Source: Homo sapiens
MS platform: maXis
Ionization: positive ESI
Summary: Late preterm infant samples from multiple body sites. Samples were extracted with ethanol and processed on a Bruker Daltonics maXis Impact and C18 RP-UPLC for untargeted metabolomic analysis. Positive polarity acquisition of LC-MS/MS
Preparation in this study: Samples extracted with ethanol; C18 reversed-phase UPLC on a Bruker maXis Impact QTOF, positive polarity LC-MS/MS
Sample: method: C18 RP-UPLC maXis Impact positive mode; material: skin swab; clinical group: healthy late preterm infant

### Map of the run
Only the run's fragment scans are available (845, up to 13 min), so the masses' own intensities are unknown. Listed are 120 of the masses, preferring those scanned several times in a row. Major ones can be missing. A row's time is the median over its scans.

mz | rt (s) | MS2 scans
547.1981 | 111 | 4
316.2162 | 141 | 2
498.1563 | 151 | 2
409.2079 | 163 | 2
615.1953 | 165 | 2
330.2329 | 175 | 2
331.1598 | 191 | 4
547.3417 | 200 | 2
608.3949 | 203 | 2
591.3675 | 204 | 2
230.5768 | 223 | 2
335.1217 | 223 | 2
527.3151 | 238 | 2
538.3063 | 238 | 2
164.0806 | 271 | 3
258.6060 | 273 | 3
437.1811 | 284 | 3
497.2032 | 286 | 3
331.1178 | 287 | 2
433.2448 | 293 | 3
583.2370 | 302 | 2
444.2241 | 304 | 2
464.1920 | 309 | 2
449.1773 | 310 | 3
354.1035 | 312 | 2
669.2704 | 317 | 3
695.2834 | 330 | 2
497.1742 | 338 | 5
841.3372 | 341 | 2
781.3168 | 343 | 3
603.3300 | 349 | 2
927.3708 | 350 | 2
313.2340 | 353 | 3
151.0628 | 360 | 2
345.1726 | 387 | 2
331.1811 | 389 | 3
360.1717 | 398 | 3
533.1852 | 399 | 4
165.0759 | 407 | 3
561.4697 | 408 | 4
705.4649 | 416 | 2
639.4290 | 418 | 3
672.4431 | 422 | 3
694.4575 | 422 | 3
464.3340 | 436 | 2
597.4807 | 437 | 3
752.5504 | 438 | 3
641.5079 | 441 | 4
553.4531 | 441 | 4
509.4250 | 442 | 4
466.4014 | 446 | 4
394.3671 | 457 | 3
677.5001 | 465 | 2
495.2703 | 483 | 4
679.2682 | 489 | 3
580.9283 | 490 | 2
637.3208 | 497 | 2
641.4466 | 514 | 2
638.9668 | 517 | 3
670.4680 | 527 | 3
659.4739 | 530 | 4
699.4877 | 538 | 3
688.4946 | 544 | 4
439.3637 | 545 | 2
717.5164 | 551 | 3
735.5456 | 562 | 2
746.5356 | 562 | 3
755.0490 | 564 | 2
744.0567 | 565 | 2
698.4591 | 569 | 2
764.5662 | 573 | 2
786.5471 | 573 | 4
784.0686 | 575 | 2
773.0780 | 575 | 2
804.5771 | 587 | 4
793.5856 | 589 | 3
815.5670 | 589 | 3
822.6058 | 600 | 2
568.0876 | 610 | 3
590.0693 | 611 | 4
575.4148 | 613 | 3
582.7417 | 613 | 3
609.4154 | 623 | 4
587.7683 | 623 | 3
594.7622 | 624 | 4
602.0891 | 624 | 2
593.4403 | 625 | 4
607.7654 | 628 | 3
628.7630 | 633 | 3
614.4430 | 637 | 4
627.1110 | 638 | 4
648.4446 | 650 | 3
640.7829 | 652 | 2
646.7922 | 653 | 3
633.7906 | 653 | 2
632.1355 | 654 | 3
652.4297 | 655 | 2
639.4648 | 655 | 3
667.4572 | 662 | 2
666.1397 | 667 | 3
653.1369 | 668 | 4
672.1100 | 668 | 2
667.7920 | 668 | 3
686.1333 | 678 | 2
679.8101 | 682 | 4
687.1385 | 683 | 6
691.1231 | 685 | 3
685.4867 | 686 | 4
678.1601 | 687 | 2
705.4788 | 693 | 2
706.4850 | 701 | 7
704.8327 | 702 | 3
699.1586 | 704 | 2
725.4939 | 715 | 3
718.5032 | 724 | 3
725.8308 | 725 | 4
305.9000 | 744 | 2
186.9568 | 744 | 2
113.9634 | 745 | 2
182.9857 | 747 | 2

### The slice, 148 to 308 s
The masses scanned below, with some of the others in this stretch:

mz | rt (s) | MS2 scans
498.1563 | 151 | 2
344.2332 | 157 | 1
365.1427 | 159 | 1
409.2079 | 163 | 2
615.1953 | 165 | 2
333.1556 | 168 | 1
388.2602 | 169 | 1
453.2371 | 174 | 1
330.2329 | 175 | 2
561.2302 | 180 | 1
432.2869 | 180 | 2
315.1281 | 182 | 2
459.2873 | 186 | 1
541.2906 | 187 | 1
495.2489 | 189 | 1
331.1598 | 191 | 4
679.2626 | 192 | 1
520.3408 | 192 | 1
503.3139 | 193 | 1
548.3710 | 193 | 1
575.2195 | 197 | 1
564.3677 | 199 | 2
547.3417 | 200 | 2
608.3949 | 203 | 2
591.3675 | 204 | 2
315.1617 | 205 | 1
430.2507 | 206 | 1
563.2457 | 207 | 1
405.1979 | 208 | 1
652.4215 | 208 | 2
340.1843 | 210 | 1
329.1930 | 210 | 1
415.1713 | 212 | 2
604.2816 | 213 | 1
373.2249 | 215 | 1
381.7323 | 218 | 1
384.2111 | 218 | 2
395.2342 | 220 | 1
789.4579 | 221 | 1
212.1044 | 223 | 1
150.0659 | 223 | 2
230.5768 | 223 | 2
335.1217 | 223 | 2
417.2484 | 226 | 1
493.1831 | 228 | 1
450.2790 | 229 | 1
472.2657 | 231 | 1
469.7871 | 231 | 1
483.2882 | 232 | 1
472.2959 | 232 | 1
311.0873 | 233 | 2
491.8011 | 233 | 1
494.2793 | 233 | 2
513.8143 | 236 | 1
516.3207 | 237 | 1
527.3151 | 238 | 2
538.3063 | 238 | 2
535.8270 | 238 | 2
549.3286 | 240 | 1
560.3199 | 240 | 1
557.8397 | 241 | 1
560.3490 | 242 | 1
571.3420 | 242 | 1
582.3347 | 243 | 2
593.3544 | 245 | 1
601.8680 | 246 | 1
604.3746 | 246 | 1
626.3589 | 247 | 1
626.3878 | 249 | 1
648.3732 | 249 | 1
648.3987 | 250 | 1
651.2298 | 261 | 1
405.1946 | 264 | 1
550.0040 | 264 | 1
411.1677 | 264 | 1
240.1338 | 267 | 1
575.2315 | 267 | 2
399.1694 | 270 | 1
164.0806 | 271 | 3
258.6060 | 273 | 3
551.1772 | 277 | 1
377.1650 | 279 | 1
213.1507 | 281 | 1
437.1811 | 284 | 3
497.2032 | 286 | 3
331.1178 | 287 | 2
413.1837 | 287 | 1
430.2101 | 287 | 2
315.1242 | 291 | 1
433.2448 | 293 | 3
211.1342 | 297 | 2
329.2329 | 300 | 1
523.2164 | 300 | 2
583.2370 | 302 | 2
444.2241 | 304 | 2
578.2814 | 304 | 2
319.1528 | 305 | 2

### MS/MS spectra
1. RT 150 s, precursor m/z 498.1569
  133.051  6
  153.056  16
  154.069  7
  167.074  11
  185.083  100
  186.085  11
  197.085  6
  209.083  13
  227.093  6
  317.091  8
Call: Best ion formula, uncertain: C19H29N3NaO9S+. This ion alone may not settle the call. Estimated probability 0.65.

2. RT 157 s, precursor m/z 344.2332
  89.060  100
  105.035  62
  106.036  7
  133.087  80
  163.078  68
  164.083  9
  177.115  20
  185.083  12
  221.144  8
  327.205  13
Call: Best ion formula, uncertain: C14H34NO8+. Estimated probability 0.69.

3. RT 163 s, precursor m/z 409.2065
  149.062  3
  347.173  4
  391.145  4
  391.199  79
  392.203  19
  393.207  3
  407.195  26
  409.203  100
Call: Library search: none. Ranked ion formulas (unconfirmed): C23H29N4OS+, score 0.30; C17H30N4NaO6+, score 0.13. Mass differences fit H2O to 391.199.

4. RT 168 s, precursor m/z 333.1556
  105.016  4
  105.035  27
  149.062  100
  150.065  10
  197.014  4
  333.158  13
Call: Best ion formula, uncertain: C18H22NO5+. What was isolated is the M+1 isotope of that ion. Estimated probability 0.55.

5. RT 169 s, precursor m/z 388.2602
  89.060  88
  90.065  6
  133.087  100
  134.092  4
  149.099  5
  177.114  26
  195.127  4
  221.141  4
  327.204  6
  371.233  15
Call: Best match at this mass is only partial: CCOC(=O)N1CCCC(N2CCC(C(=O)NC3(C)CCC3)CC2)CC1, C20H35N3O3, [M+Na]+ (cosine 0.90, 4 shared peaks). No formula scored well. Mass differences fit NH3 to 371.233. Small ions: 89.060 C4H9O2+. Often a marker: 89.060 (polyethylene glycol unit); isomers are possible.

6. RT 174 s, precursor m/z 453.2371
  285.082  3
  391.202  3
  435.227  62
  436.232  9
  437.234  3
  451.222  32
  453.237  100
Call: Likely formula C19H34N4O7 ([M+Na]+, ion C19H34N4NaO7+). This ion alone may not settle the call. Estimated probability 0.80.

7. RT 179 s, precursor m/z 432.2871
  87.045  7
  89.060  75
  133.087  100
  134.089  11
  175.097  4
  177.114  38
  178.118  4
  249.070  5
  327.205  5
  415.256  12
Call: Best ion formula, uncertain: C24H38N3O4+. A better scan would help confirm this. Estimated probability 0.74.

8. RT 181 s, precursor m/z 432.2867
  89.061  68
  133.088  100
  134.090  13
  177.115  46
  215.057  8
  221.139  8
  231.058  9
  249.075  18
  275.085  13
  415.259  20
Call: Composition C18H42NO10+; not identified further. Estimated probability 1.00. Likely class: Organooxygen compounds.

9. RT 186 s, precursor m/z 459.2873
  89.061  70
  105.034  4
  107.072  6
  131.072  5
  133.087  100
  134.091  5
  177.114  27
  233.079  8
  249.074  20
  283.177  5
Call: [M+H]+ of C20H42O11, probably decaethylene glycol, OCCOCCOCCOCCOCCOCCOCCOCCOCCOCCO. Estimated probability 0.85. Likely class: Organooxygen compounds.
Ranked candidates for C20H42O11 [M+H]+: decaethylene glycol, OCCOCCOCCOCCOCCOCCOCCOCCOCCOCCO (0.85); not listed (0.15)

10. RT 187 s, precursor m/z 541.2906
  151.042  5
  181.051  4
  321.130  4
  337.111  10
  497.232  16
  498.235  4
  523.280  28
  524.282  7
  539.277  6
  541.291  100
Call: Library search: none. Ranked ion formulas (unconfirmed): C28H42N2NaO7+, score 0.08. Mass differences fit H2O to 523.280.

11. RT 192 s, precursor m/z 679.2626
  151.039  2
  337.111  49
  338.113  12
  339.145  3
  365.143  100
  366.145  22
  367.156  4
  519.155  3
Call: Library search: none. Ranked ion formulas (unconfirmed): C33H43O15+, score 0.31.

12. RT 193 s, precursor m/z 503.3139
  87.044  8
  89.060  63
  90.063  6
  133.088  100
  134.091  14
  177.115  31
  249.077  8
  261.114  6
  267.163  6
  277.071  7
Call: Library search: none. No formula scored well. Small ions: 89.060 C4H9O2+, 87.044 C4H7O2+. Often a marker: 89.060 (polyethylene glycol unit); isomers are possible.

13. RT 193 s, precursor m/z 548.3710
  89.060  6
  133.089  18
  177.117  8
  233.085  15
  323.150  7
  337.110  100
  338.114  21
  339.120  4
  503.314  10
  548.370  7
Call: Best ion formula, uncertain: C24H54NO12+. A better scan would help confirm this. Much of the strong signal is not assigned to this ion.

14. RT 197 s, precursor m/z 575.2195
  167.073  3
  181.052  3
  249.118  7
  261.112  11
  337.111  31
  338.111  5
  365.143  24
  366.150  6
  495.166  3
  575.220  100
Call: Best ion formula, uncertain: C31H36NaO9+. A better scan would help confirm this. Estimated probability 0.71.

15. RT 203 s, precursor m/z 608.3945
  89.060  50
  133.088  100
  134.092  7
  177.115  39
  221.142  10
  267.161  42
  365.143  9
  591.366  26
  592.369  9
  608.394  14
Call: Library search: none. No formula scored well. Mass differences fit NH3 to 591.366. Small ions: 89.060 C4H9O2+. Often a marker: 89.060 (polyethylene glycol unit); isomers are possible.

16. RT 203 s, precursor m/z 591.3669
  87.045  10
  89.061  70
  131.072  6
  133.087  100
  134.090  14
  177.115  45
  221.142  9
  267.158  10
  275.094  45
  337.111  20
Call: Best structure, with high confidence: HO-PEG13-OH, OCCOCCOCCOCCOCCOCCOCCOCCOCCOCCOCCOCCOCCO (C26H54O14, [M+H]+). Estimated probability 0.91.
Ranked candidates for C26H54O14 [M+H]+: HO-PEG13-OH, OCCOCCOCCOCCOCCOCCOCCOCCOCCOCCOCCOCCOCCO (0.91); not listed (0.09)

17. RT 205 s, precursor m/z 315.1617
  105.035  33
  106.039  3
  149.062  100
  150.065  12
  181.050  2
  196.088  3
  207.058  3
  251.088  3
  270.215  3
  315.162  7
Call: Composition C19H23O4+; not identified further. A better scan would help confirm this. Much of the strong signal is not assigned to this ion.

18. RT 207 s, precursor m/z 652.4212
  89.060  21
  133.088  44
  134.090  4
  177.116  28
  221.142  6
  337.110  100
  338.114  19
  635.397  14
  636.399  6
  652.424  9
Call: Best ion formula, uncertain: C32H62NO12+. The call may need more than this one scan.

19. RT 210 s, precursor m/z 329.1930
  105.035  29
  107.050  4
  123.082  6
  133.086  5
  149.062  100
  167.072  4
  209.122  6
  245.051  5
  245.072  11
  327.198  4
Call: Best ion formula, uncertain: C17H29O6+. This ion alone may not settle the call. Estimated probability 0.67.

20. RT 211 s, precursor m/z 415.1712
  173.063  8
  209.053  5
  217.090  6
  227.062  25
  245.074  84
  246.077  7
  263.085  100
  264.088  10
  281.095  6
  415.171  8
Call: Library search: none. Ranked ion formulas (unconfirmed): C22H27N2O4S+, score 0.15.

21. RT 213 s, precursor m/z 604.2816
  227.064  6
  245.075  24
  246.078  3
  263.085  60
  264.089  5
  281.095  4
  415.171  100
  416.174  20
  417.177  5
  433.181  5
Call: Likely formula C30H39N5O7 ([M+Na]+, ion C30H39N5NaO7+). This ion alone may not settle the call. Estimated probability 0.73.

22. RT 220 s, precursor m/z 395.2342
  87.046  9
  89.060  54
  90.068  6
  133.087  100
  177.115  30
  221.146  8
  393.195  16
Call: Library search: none. No formula scored well. Small ions: 89.060 C4H9O2+, 87.046 C4H7O2+. Often a marker: 89.060 (polyethylene glycol unit); isomers are possible.

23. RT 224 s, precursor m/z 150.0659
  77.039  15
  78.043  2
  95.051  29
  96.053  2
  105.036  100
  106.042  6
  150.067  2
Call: Likely formula C7H7N3O ([M+H]+, ion C7H8N3O+). Much of the strong signal is not assigned to this ion.

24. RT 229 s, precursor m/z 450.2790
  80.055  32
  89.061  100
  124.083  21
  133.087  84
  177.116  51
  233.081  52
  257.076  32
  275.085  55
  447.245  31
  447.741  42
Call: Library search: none. No formula scored well. Small ions: 89.061 C4H9O2+. Often a marker: 89.061 (polyethylene glycol unit); isomers are possible.

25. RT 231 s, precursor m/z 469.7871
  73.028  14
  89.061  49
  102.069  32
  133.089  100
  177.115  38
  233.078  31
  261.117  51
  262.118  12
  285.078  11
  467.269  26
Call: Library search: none. No formula scored well. Small ions: 89.061 C4H9O2+, 73.028 C3H5O2+. Often a marker: 89.061 (polyethylene glycol unit); isomers are possible.

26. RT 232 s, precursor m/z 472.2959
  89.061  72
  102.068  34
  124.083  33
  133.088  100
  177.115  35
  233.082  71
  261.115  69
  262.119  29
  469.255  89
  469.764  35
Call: Best ion formula, uncertain: C24H42NO8+. A better scan would help confirm this.

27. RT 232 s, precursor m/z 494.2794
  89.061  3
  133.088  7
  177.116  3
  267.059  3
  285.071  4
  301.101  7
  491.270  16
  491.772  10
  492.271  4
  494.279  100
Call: Best ion formula, uncertain: C24H41NNaO8+. This ion alone may not settle the call.

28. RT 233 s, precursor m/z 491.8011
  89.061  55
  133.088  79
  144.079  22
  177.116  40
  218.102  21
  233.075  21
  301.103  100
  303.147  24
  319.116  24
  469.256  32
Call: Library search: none. No formula scored well. Small ions: 89.061 C4H9O2+. Often a marker: 89.061 (polyethylene glycol unit); isomers are possible.

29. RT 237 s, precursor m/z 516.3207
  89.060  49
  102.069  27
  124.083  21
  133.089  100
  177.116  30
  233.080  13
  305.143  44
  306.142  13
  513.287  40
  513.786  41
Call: Best ion formula, uncertain: C26H46NO9+. A better scan would help confirm this. Estimated probability 0.69.

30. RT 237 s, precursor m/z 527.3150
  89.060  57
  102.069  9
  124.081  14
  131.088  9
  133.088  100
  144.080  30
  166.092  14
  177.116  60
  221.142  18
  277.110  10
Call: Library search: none. No formula scored well. Small ions: 89.060 C4H9O2+. Often a marker: 89.060 (polyethylene glycol unit); isomers are possible.

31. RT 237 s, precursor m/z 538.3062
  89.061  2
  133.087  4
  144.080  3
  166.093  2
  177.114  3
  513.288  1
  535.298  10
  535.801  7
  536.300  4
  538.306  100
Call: Best ion formula, uncertain: C26H45NNaO9+. This ion alone may not settle the call.

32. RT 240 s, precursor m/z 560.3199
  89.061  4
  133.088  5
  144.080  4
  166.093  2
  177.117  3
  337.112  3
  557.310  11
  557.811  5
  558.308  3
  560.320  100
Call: Best ion formula, uncertain: C26H46N3O10+. This ion alone may not settle the call.

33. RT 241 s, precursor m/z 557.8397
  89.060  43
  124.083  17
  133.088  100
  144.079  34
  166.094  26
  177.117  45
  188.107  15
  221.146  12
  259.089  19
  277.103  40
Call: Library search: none. No formula scored well. Small ions: 89.060 C4H9O2+. Often a marker: 89.060 (polyethylene glycol unit); isomers are possible.

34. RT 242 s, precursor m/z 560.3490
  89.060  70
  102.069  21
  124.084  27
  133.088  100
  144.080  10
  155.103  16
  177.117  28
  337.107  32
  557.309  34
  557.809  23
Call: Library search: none. No formula scored well. Small ions: 89.060 C4H9O2+. Often a marker: 89.060 (polyethylene glycol unit); isomers are possible.

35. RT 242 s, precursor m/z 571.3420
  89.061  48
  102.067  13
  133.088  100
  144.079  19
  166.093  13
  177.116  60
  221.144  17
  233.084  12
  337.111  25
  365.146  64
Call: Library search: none. No formula scored well. Small ions: 89.061 C4H9O2+. Often a marker: 89.061 (polyethylene glycol unit); isomers are possible.

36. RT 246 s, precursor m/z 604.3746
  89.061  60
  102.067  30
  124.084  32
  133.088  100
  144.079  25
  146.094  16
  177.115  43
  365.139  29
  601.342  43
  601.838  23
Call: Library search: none. No formula scored well. Small ions: 89.061 C4H9O2+. Often a marker: 89.061 (polyethylene glycol unit); isomers are possible.

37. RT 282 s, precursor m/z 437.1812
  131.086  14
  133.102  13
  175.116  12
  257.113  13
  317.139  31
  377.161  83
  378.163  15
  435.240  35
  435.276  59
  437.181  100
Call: Likely formula C20H30O9 ([M+Na]+, ion C20H30NaO9+). Estimated probability 0.97.

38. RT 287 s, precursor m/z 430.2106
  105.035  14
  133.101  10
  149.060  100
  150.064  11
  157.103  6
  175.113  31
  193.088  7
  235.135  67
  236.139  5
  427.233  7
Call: Likely formula C20H28O9 ([M+NH4]+, ion C20H32NO9+). Estimated probability 0.91. Likely class: Benzene and substituted derivatives.

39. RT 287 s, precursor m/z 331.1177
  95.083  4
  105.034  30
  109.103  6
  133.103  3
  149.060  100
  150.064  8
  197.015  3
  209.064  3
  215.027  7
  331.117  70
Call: Likely formula C18H18O6 ([M+H]+, ion C18H19O6+). Estimated probability 0.93. Likely class: Benzene and substituted derivatives.
Ranked candidates for C18H18O6 [M+H]+: O=C(OCCOOCCOC(=O)c1ccccc1)c1ccccc1 (in silico) (0.11); O=C(OCCOCCOC(=O)c1ccccc1O)c1ccccc1 (in silico) (0.04); not listed (0.85)

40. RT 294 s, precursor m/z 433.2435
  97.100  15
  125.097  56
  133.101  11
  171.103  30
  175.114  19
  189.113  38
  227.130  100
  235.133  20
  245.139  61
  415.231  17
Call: Best ion formula, uncertain: C21H37O9+.

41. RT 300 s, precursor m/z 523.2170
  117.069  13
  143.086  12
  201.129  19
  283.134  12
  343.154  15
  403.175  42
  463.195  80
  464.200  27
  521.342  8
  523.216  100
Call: Likely formula C24H36O11 ([M+Na]+, ion C24H36NaO11+). Estimated probability 0.90.

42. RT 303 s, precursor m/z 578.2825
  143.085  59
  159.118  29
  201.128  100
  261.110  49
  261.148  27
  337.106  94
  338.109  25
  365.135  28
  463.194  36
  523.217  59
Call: Composition C26H44NO13+; not identified further. Estimated probability 0.95.

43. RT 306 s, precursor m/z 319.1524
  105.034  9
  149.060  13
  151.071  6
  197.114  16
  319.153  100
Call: Likely formula C16H24O5 ([M+Na]+, ion C16H24NaO5+). Estimated probability 0.94.
Ranked candidates for C16H24O5 [M+Na]+: 2-[2-(2-propoxyethoxy)ethoxy]ethyl benzoate, CCCOCCOCCOCCOC(=O)c1ccccc1 (in silico) (0.13); 2-[2-(2-propan-2-yloxyethoxy)ethoxy]ethyl benzoate, CC(C)OCCOCCOCCOC(=O)c1ccccc1 (0.13); not listed (0.74)

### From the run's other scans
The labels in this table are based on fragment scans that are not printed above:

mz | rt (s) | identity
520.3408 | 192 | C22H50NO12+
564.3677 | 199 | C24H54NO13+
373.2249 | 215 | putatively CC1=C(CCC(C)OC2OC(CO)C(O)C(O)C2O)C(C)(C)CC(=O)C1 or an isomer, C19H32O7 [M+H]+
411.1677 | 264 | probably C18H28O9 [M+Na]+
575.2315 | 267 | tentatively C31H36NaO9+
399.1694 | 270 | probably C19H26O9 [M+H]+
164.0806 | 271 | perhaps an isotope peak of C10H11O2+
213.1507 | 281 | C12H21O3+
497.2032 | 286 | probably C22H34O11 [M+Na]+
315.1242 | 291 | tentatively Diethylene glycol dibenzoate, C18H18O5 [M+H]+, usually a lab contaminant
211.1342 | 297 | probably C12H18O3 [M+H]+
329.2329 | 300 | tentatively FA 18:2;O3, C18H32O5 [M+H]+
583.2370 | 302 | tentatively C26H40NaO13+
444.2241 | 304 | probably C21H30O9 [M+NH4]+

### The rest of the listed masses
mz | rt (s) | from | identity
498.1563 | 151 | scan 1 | tentatively C19H29N3NaO9S+
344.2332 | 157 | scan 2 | tentatively C14H34NO8+
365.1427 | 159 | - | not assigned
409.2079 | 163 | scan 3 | not assigned
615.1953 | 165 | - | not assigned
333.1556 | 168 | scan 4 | perhaps an isotope peak of C18H22NO5+
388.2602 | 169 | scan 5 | not assigned
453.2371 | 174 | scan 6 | probably C19H34N4O7 [M+Na]+
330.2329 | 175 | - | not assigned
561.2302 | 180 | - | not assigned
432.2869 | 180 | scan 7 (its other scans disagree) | tentatively C24H38N3O4+
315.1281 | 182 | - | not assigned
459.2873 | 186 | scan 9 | likely decaethylene glycol, C20H42O11 [M+H]+, usually a lab contaminant
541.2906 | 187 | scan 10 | not assigned
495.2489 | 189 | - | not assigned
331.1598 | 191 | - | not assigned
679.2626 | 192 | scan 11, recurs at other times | not assigned (perhaps background, or a peak's tail)
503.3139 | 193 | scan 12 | not assigned
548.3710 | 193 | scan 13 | tentatively C24H54NO12+ (the spectrum may be mixed)
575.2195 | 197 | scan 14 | tentatively C31H36NaO9+
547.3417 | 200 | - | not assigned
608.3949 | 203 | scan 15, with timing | probably [M+NH4]+ of the molecule that gives 591.3675 (HO-PEG13-OH), usually a lab contaminant
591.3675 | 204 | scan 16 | HO-PEG13-OH, C26H54O14 [M+H]+, usually a lab contaminant
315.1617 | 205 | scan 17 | probably C19H23O4+ (the spectrum may be mixed)
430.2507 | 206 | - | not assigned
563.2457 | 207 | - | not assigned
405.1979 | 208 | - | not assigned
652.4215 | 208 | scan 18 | tentatively C32H62NO12+
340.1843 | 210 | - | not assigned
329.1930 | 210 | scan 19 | tentatively C17H29O6+
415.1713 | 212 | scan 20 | not assigned
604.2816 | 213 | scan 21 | probably C30H39N5O7 [M+Na]+
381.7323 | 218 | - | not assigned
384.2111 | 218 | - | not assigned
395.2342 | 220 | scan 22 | not assigned
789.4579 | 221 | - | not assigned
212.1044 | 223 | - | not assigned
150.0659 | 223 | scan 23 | probably C7H7N3O [M+H]+ (the spectrum may be mixed)
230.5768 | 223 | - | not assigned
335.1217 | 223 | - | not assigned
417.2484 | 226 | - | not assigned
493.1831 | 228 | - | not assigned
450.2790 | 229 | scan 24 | not assigned
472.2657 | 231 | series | likely an ethoxylated polymer, in a series with steps of C2H4O
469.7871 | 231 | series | likely an ethoxylated polymer, in a series with steps of C2H4O
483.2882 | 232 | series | likely an ethoxylated polymer, in a series with steps of C2H4O
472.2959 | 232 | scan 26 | tentatively C24H42NO8+, in a PEG-type series, so probably a contaminant
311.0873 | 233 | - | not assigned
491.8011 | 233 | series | likely an ethoxylated polymer, in a series with steps of C2H4O
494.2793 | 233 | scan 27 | tentatively C24H41NNaO8+, in a PEG-type series, so probably a contaminant
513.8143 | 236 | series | likely an ethoxylated polymer, in a series with steps of C2H4O
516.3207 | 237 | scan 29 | tentatively C26H46NO9+, in a PEG-type series, so probably a contaminant
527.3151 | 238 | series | likely an ethoxylated polymer, in a series with steps of C2H4O
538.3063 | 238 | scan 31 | tentatively C26H45NNaO9+, in a PEG-type series, so probably a contaminant
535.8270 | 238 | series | likely an ethoxylated polymer, in a series with steps of C2H4O
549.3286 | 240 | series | likely an ethoxylated polymer, in a series with steps of C2H4O
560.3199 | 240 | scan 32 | tentatively C26H46N3O10+
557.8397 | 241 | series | likely an ethoxylated polymer, in a series with steps of C2H4O
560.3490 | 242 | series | likely an ethoxylated polymer, in a series with steps of C2H4O
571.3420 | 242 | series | likely an ethoxylated polymer, in a series with steps of C2H4O
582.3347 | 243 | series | likely an ethoxylated polymer, in a series with steps of C2H4O
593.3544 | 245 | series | likely an ethoxylated polymer, in a series with steps of C2H4O
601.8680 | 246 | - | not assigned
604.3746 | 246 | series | likely an ethoxylated polymer, in a series with steps of C2H4O
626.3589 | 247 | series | likely an ethoxylated polymer, in a series with steps of C2H4O
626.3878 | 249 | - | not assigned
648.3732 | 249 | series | likely an ethoxylated polymer, in a series with steps of C2H4O
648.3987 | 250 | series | likely an ethoxylated polymer, in a series with steps of C2H4O
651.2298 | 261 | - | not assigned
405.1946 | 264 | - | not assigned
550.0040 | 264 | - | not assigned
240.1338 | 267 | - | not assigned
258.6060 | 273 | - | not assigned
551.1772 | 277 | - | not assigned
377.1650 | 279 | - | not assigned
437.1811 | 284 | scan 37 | probably C20H30O9 [M+Na]+
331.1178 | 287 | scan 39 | probably C18H18O6 [M+H]+
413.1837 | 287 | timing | probably [M+H]+ of the molecule that gives 430.2101 (C20H28O9)
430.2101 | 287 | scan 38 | probably C20H28O9 [M+NH4]+
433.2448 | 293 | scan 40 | tentatively C21H37O9+
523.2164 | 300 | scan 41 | probably C24H36O11 [M+Na]+
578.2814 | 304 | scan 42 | C26H44NO13+
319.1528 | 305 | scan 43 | probably C16H24O5 [M+Na]+

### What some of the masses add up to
- At 204 s, 2 masses probably come from one molecule, HO-PEG13-OH (C26H54O14), usually a lab contaminant: 591.3675 [M+H]+ and 608.3949 [M+NH4]+.
- At 287 s, 2 masses probably come from one molecule, C20H28O9: 430.2101 [M+NH4]+ and 413.1837 [M+H]+.